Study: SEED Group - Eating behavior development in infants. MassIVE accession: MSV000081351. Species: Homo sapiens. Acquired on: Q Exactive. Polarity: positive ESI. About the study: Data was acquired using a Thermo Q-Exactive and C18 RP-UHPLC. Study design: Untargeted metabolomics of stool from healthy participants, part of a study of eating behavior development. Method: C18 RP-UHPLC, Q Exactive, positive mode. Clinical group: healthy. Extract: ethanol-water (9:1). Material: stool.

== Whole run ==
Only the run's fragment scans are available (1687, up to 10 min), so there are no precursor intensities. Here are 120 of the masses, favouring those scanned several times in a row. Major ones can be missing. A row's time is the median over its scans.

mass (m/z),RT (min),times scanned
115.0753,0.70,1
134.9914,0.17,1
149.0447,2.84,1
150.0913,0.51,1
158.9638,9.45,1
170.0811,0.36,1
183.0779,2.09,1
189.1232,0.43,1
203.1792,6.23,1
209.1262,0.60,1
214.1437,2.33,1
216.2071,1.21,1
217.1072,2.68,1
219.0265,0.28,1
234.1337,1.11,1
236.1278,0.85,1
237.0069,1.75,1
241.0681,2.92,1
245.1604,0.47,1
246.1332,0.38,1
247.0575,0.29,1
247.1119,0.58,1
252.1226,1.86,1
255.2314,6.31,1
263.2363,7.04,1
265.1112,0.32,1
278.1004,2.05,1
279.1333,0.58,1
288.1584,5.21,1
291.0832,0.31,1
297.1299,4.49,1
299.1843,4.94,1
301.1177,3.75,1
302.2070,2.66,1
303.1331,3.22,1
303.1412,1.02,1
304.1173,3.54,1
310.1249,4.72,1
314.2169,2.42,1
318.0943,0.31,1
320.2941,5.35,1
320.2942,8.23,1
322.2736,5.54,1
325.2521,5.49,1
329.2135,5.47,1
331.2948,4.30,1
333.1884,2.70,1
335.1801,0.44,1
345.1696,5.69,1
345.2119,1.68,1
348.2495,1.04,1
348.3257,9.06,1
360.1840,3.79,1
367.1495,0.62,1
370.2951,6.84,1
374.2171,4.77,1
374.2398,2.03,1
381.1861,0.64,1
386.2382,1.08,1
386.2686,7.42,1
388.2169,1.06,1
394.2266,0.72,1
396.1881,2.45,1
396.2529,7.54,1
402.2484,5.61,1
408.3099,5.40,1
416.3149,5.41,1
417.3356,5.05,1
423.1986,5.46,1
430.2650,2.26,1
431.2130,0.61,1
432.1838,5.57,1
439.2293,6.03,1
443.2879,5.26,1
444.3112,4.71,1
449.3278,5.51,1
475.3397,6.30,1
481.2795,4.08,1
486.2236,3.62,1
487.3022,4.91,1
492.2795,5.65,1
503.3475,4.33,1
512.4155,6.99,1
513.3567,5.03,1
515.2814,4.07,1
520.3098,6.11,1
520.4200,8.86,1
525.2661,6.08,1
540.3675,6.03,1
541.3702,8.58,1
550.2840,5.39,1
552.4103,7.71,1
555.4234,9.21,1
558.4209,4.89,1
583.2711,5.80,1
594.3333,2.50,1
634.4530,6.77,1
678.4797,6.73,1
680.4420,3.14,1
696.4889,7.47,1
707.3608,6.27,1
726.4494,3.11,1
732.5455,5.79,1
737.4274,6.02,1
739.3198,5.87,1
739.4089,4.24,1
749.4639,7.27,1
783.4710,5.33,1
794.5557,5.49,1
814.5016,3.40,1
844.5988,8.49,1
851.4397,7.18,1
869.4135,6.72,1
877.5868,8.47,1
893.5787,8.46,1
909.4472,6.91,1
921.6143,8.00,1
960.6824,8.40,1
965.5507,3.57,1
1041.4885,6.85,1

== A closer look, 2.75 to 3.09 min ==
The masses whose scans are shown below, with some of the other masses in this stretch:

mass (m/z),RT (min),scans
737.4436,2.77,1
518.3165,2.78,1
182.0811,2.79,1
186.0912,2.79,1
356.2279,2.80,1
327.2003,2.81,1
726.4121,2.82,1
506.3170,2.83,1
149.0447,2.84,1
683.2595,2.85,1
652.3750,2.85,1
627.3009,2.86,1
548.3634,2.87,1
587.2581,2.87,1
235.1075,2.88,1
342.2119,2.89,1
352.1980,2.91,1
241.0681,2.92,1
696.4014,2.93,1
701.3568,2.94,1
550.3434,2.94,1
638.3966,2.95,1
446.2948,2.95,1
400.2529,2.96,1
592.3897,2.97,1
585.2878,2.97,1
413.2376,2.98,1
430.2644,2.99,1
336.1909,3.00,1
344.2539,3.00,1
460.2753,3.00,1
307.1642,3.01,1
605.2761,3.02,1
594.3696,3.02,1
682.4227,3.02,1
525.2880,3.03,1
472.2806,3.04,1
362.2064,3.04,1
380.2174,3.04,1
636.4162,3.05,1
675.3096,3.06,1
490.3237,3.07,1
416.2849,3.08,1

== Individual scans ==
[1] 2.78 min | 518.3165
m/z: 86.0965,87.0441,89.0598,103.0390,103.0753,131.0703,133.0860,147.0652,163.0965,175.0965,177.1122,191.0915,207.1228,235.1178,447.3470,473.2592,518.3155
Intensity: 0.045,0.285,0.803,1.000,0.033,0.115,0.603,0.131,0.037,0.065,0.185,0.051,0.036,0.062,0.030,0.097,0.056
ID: Likely formula C22H44O12 ([M+NH4]+, ion C22H48NO12+). Confidence 0.94. Class: Carboxylic acids and derivatives.
Fragment ions:
- 518.3155 C22H48NO12+ (precursor)
- 473.2592 C20H41O12+ (loss of C2H7N)
- 235.1178 C10H19O6+
- 191.0915 C8H15O5+
- 177.1122 C8H17O4+
- 175.0965 C8H15O4+
- 147.0652 C6H11O4+
- 133.0860 C6H13O3+
- 131.0703 C6H11O3+
- 103.0390 C4H7O3+
- 89.0598 C4H9O2+
- 87.0441 C4H7O2+
Possible structures for C22H44O12 [M+NH4]+ (probability):
- CCOC(=O)COCCOCCOCCOCCOCCOCCOCCOCCOCCO (in silico) (0.20)
- COC(=O)CCOCCOCCOCCOCCOCCOCCOCCOCCOCCO (0.03)
- something else (0.77)

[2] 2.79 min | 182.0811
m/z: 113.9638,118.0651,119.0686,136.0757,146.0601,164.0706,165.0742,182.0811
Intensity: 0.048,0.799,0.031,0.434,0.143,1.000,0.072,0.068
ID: The ion is C9H12NO3+. Confidence 1.00.
Fragment ions:
- 182.0811 C9H12NO3+ (precursor)
- 164.0706 C9H10NO2+ (loss of H2O)
- 146.0601 C9H8NO+ (loss of 2 H2O)
- 136.0757 C8H10NO+ (loss of CH2O2)
- 118.0651 C8H8N+ (loss of CH2O2 + H2O)

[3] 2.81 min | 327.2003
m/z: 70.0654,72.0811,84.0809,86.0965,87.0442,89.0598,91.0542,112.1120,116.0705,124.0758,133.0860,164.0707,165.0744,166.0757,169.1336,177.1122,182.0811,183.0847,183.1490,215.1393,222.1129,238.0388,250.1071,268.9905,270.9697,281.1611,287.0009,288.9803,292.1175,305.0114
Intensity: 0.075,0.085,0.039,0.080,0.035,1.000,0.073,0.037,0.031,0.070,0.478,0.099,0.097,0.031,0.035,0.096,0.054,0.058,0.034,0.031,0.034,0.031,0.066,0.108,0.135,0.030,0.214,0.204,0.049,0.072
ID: C14H30O8, seen as [M+H]+; assigned to heptaethylene glycol, OCCOCCOCCOCCOCCOCCOCCO. Confidence 1.00.
Fragment ions:
- 177.1122 C8H17O4+ from *CCOCCOCCOCCO
- 133.0860 C6H13O3+ from *CCOCCOCCO
- 91.0542 C7H7+
- 89.0598 C4H9O2+ from *CCOCCO
Possible structures for C14H30O8 [M+H]+ (probability):
- heptaethylene glycol, OCCOCCOCCOCCOCCOCCOCCO (1.00)
- something else (0.00)

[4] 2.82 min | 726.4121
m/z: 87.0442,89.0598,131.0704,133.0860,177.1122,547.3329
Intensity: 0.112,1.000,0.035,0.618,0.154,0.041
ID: Likely formula C30H60O18 ([M+NH4]+, ion C30H64NO18+). Confidence 0.91. Class: Organooxygen compounds.
Fragment ions:
- 547.3329 C24H51O13+ (loss of C6H13NO5)
- 177.1122 C8H17O4+
- 133.0860 C6H13O3+
- 89.0598 C4H9O2+
- 87.0442 C4H7O2+
Possible structures for C30H60O18 [M+NH4]+ (probability):
- OCCOCCOCCOCCOCCOCCOCCOCCOCCOCCOCCOCCOC1OC(CO)C(O)C(O)C1O (in silico) (0.18)
- something else (0.82)

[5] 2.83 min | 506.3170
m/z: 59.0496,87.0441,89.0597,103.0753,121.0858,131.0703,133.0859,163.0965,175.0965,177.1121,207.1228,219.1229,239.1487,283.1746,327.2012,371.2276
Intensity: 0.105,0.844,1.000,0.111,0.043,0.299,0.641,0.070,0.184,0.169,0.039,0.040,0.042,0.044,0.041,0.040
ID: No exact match. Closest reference: undecaethylene glycol, OCCOCCOCCOCCOCCOCCOCCOCCOCCOCCOCCO ([M+NH4]+ 520.3328), shifted by -14.0157 (-CH2). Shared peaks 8, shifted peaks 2. Likely C21H44O12, observed as [M+NH4]+. The formula is firmer than the structure.
Fragment ions:
- 207.1228 C9H19O5+
- 177.1121 C8H17O4+
- 175.0965 C8H15O4+
- 163.0965 C7H15O4+
- 133.0859 C6H13O3+
- 131.0703 C6H11O3+
- 89.0597 C4H9O2+
- 87.0441 C4H7O2+
- 59.0496 C3H7O+

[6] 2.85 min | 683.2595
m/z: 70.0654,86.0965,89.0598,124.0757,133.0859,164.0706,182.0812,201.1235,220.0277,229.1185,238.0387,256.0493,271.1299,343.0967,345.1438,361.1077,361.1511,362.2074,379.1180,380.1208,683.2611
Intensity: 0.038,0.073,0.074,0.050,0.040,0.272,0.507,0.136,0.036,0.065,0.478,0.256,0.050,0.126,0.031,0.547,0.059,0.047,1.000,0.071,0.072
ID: Low-mass fragments fit 124.0757 C7H10NO+, 89.0598 C4H9O2+, 86.0965 C5H12N+. Formula candidates: C26H43N4O17+ 0.32; C30H45N4O10P2+ 0.20.

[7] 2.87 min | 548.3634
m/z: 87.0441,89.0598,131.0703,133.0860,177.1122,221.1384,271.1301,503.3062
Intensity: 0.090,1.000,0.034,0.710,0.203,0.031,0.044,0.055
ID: Likely formula C24H50O12 ([M+NH4]+, ion C24H54NO12+). Confidence 0.95.
Fragment ions:
- 503.3062 C22H47O12+ (loss of C2H7N)
- 177.1122 C8H17O4+
- 133.0860 C6H13O3+
- 89.0598 C4H9O2+
- 87.0441 C4H7O2+
Possible structures for C24H50O12 [M+NH4]+ (probability):
- CCOCCOCCOCCOCCOCCOCCOCCOCCOCCOCCOCCO (in silico) (0.13)
- something else (0.87)

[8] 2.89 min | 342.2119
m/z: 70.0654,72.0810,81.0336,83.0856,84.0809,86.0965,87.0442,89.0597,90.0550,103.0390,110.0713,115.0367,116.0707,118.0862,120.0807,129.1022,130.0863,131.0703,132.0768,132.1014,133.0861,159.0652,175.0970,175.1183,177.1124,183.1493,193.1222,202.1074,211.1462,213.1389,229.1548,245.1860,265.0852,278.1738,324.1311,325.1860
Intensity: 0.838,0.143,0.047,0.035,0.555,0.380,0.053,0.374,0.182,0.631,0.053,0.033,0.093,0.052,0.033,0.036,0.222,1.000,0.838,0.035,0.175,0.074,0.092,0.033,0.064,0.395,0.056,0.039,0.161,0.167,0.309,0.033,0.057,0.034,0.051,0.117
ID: The ion is C14H32NO8+. Confidence 0.99.
Fragment ions:
- 325.1860 C14H29O8+ (loss of NH3)
- 193.1222 C12H17O2+
- 177.1124 C8H17O4+ (loss of C6H15NO4)
- 175.0970 C8H15O4+
- 159.0652 C7H11O4+
- 133.0861 C6H13O3+
- 131.0703 C6H11O3+
- 103.0390 C4H7O3+
- 89.0597 C4H9O2+
- 87.0442 C4H7O2+
- 81.0336 C5H5O+

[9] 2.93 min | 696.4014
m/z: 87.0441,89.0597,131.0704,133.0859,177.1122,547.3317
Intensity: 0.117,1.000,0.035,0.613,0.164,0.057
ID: Likely formula C29H58O17 ([M+NH4]+, ion C29H62NO17+). Confidence 0.96. Class: Organooxygen compounds.
Fragment ions:
- 547.3317 C24H51O13+ (loss of C5H11NO4)
- 177.1122 C8H17O4+
- 133.0859 C6H13O3+
- 89.0597 C4H9O2+
- 87.0441 C4H7O2+
Possible structures for C29H58O17 [M+NH4]+ (probability):
- OCCOCCOCCOCCOCCOCCOCCOCCOCCOCCOCCOCCOC1OCC(O)C(O)C1O (in silico) (0.14)
- OCCOCCOCCOCCOCCOCCOCCOCCOCCOCCOCCOCCOC1OC(CO)C(O)C1O (in silico) (0.04)
- something else (0.82)

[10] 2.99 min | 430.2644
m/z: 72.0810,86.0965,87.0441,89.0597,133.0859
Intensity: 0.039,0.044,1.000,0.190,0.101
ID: Likely formula C18H36O10 ([M+NH4]+, ion C18H40NO10+). Confidence 1.00.
Fragment ions:
- 133.0859 C6H13O3+
- 89.0597 C4H9O2+
- 87.0441 C4H7O2+
Possible structures for C18H36O10 [M+NH4]+ (probability):
- CC(=O)OCCOCCOCCOCCOCCOCCOCCOCCO (in silico) (0.19)
- OCCOCCOCCOC=COCCOCCOCCOCCOCCO (0.04)
- something else (0.77)

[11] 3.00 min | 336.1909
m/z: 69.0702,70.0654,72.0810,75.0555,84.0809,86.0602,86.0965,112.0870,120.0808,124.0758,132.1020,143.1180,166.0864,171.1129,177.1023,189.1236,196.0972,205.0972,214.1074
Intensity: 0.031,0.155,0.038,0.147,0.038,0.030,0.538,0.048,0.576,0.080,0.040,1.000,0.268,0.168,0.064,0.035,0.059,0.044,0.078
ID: Likely formula C17H25N3O4 ([M+H]+, ion C17H26N3O4+). Confidence 0.98.
Fragment ions:
- 214.1074 C10H16NO4+ (loss of C7H10N2)
- 205.0972 C11H13N2O2+ (loss of C6H13NO2)
- 196.0972 C10H14NO3+ (loss of C7H12N2O)
- 177.1023 C10H13N2O+ (loss of C7H13NO3)
- 171.1129 C8H15N2O2+ (loss of C9H11NO2)
- 166.0864 C9H12NO2+ (loss of C8H14N2O2)
- 143.1180 C7H15N2O+ (loss of C10H11NO3)
- 124.0758 C7H10NO+
- 120.0808 C8H10N+
- 112.0870 C5H10N3+
- 86.0965 C5H12N+
- 75.0555 C2H7N2O+
- 70.0654 C4H8N+
Possible structures for C17H25N3O4 [M+H]+ (probability):
- Gly-Ile-Phe, CCC(C)C(NC(=O)CN)C(=O)NC(Cc1ccccc1)C(=O)O (0.49)
- Gly-Leu-Phe, CC(C)CC(NC(=O)CN)C(=O)NC(Cc1ccccc1)C(=O)O (0.25)
- something else (0.26)

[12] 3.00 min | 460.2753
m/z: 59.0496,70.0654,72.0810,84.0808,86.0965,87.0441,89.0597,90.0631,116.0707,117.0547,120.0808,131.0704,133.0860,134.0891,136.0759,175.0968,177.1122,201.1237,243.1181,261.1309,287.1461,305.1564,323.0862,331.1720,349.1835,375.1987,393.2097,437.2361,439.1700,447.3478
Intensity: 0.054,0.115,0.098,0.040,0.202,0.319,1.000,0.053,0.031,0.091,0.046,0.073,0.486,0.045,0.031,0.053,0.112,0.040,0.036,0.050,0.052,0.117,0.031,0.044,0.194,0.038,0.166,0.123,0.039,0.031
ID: The ion is C19H42NO11+. Confidence 0.93.
Fragment ions:
- 393.2097 C18H33O9+
- 177.1122 C8H17O4+
- 175.0968 C8H15O4+
- 133.0860 C6H13O3+
- 131.0704 C6H11O3+
- 117.0547 C5H9O3+
- 89.0597 C4H9O2+
- 87.0441 C4H7O2+
- 59.0496 C3H7O+

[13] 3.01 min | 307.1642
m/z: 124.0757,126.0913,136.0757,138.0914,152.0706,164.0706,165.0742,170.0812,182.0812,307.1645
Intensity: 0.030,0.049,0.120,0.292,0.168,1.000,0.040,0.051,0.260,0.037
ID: The ion is C16H23N2O4+. Confidence 0.99.
Fragment ions:
- 307.1645 C16H23N2O4+ (precursor)
- 182.0812 C9H12NO3+ (loss of C7H11NO)
- 170.0812 C8H12NO3+ (loss of C8H11NO)
- 164.0706 C9H10NO2+ (loss of C7H13NO2)
- 152.0706 C8H10NO2+ (loss of C8H13NO2)
- 138.0914 C8H12NO+ (loss of C8H11NO3)
- 136.0757 C8H10NO+ (loss of C8H13NO3)
- 126.0913 C7H12NO+ (loss of C9H11NO3)

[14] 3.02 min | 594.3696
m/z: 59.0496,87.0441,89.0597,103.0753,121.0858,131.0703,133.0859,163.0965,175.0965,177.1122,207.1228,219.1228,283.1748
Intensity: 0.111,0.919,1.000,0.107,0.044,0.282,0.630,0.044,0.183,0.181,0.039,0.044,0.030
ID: Likely formula C25H52O14 ([M+NH4]+, ion C25H56NO14+). Confidence 0.81.
Fragment ions:
- 219.1228 C10H19O5+
- 177.1122 C8H17O4+
- 175.0965 C8H15O4+
- 163.0965 C7H15O4+
- 133.0859 C6H13O3+
- 131.0703 C6H11O3+
- 121.0858 C5H13O3+
- 103.0753 C5H11O2+
- 89.0597 C4H9O2+
- 87.0441 C4H7O2+
- 59.0496 C3H7O+

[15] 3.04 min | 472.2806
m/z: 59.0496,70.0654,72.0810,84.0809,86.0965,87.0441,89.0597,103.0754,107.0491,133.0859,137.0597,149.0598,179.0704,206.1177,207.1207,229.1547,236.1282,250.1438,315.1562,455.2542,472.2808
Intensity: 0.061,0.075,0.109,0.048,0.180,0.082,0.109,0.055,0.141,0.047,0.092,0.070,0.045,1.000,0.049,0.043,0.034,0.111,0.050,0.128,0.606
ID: Likely formula C26H37N3O5 ([M+H]+, ion C26H38N3O5+). Confidence 0.87.
Fragment ions:
- 472.2808 C26H38N3O5+ (precursor)
- 455.2542 C26H35N2O5+ (loss of NH3)
- 250.1438 C14H20NO3+
- 229.1547 C11H21N2O3+
- 206.1177 C12H16NO2+
- 179.0704 C10H11O3+
- 149.0598 C9H9O2+
- 137.0597 C8H9O2+
- 107.0491 C7H7O+
- 103.0754 C5H11O2+
- 87.0441 C4H7O2+
- 86.0965 C5H12N+
- 84.0809 C5H10N+
- 72.0810 C4H10N+
- 70.0654 C4H8N+
- 59.0496 C3H7O+
Possible structures for C26H37N3O5 [M+H]+ (probability):
- COc1cc(CCC(=O)NCCCCNCCCNC(=O)CCc2ccc(O)cc2)ccc1O (in silico) (0.18)
- something else (0.82)

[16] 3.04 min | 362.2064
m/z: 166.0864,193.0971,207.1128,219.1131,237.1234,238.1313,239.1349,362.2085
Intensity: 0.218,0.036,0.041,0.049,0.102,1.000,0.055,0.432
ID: The ion is C19H28N3O4+. Another ion of the same compound would help confirm this. Confidence 0.96.
Fragment ions:
- 362.2085 C19H28N3O4+ (precursor)
- 238.1313 C12H18N2O3+•
- 237.1234 C12H17N2O3+ (loss of C7H11NO)
- 219.1131 C12H15N2O2+ (loss of C7H13NO2)
- 207.1128 C11H15N2O2+ (loss of C8H13NO2)
- 166.0864 C9H12NO2+ (loss of C10H16N2O2)

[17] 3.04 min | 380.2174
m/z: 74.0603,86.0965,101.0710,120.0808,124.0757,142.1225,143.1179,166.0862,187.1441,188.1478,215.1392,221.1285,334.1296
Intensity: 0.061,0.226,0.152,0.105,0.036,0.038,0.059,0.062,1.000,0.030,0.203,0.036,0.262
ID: Likely formula C19H29N3O5 ([M+H]+, ion C19H30N3O5+). Confidence 0.98. Class: Polypeptides.
Fragment ions:
- 215.1392 C10H19N2O3+ (loss of C9H11NO2)
- 187.1441 C9H19N2O2+ (loss of C10H11NO3)
- 166.0862 C9H12NO2+
- 143.1179 C7H15N2O+
- 120.0808 C8H10N+
- 101.0710 C4H9N2O+
- 86.0965 C5H12N+
- 74.0603 C3H8NO+
Possible structures for C19H29N3O5 [M+H]+ (probability):
- Thr-Ile-Phe, CCC(C)C(NC(=O)C(N)C(C)O)C(=O)NC(Cc1ccccc1)C(=O)O (0.44)
- Thr-Leu-Phe, CC(C)CC(NC(=O)C(N)C(C)O)C(=O)NC(Cc1ccccc1)C(=O)O (0.07)
- something else (0.49)

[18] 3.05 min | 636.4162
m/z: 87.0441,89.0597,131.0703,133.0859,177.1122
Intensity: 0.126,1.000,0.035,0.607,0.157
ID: Likely formula C28H58O14 ([M+NH4]+, ion C28H62NO14+). Confidence 0.94.
Fragment ions:
- 177.1122 C8H17O4+
- 133.0859 C6H13O3+
- 89.0597 C4H9O2+
- 87.0441 C4H7O2+
Possible structures for C28H58O14 [M+NH4]+ (probability):
- CCOCCOCCOCCOCCOCCOCCOCCOCCOCCOCCOCCOCCOCCO (0.19)
- OCCOCCOCCOCCOCCOCCOCCCCOCCOCCOCCOCCOCCOCCO (in silico) (0.13)
- something else (0.68)

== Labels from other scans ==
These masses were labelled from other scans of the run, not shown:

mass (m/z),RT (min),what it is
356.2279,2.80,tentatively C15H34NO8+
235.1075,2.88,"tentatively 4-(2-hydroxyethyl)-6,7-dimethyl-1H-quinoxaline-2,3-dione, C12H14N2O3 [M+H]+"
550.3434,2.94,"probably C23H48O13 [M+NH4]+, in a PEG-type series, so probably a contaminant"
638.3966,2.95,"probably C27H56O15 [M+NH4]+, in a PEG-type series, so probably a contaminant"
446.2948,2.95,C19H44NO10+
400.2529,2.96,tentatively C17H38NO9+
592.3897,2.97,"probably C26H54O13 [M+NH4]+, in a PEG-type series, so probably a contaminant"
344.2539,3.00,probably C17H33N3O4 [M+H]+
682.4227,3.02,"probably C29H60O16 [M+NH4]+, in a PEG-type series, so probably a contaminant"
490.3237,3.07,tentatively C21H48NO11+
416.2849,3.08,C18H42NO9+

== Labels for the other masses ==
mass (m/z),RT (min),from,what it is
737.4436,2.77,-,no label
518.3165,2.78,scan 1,probably C22H44O12 [M+NH4]+
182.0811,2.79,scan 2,C9H12NO3+
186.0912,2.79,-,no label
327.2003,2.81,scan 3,"heptaethylene glycol, C14H30O8 [M+H]+, usually a lab contaminant"
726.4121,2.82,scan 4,probably C30H60O18 [M+NH4]+
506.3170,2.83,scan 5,"probably C21H44O12 [M+NH4]+, in a PEG-type series, so probably a contaminant"
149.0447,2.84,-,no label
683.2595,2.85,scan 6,no label
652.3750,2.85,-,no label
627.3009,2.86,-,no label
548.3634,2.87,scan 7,"probably C24H50O12 [M+NH4]+, in a PEG-type series, so probably a contaminant"
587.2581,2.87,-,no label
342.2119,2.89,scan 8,C14H32NO8+
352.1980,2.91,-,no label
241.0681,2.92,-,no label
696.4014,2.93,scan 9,probably C29H58O17 [M+NH4]+
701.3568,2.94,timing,probably [M+Na]+ of the molecule that gives 696.4014 (C29H58O17)
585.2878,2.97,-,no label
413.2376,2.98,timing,probably [M+H]+ of the molecule that gives 430.2644 (C18H36O10)
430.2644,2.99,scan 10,probably C18H36O10 [M+NH4]+
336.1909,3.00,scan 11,probably C17H25N3O4 [M+H]+
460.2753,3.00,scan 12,C19H42NO11+
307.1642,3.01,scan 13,C16H23N2O4+
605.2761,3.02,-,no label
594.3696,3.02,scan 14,"probably C25H52O14 [M+NH4]+, in a PEG-type series, so probably a contaminant"
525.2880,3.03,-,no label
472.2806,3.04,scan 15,probably C26H37N3O5 [M+H]+
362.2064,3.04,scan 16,probably C19H28N3O4+
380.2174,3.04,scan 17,probably C19H29N3O5 [M+H]+
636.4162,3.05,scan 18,"probably C28H58O14 [M+NH4]+, in a PEG-type series, so probably a contaminant"
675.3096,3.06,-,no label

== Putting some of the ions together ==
- At 2.93 min, 2 masses probably come from one molecule, C29H58O17: 696.4014 [M+NH4]+ and 701.3568 [M+Na]+.
- At 2.99 min, 2 masses probably come from one molecule, C18H36O10: 430.2644 [M+NH4]+ and 413.2376 [M+H]+.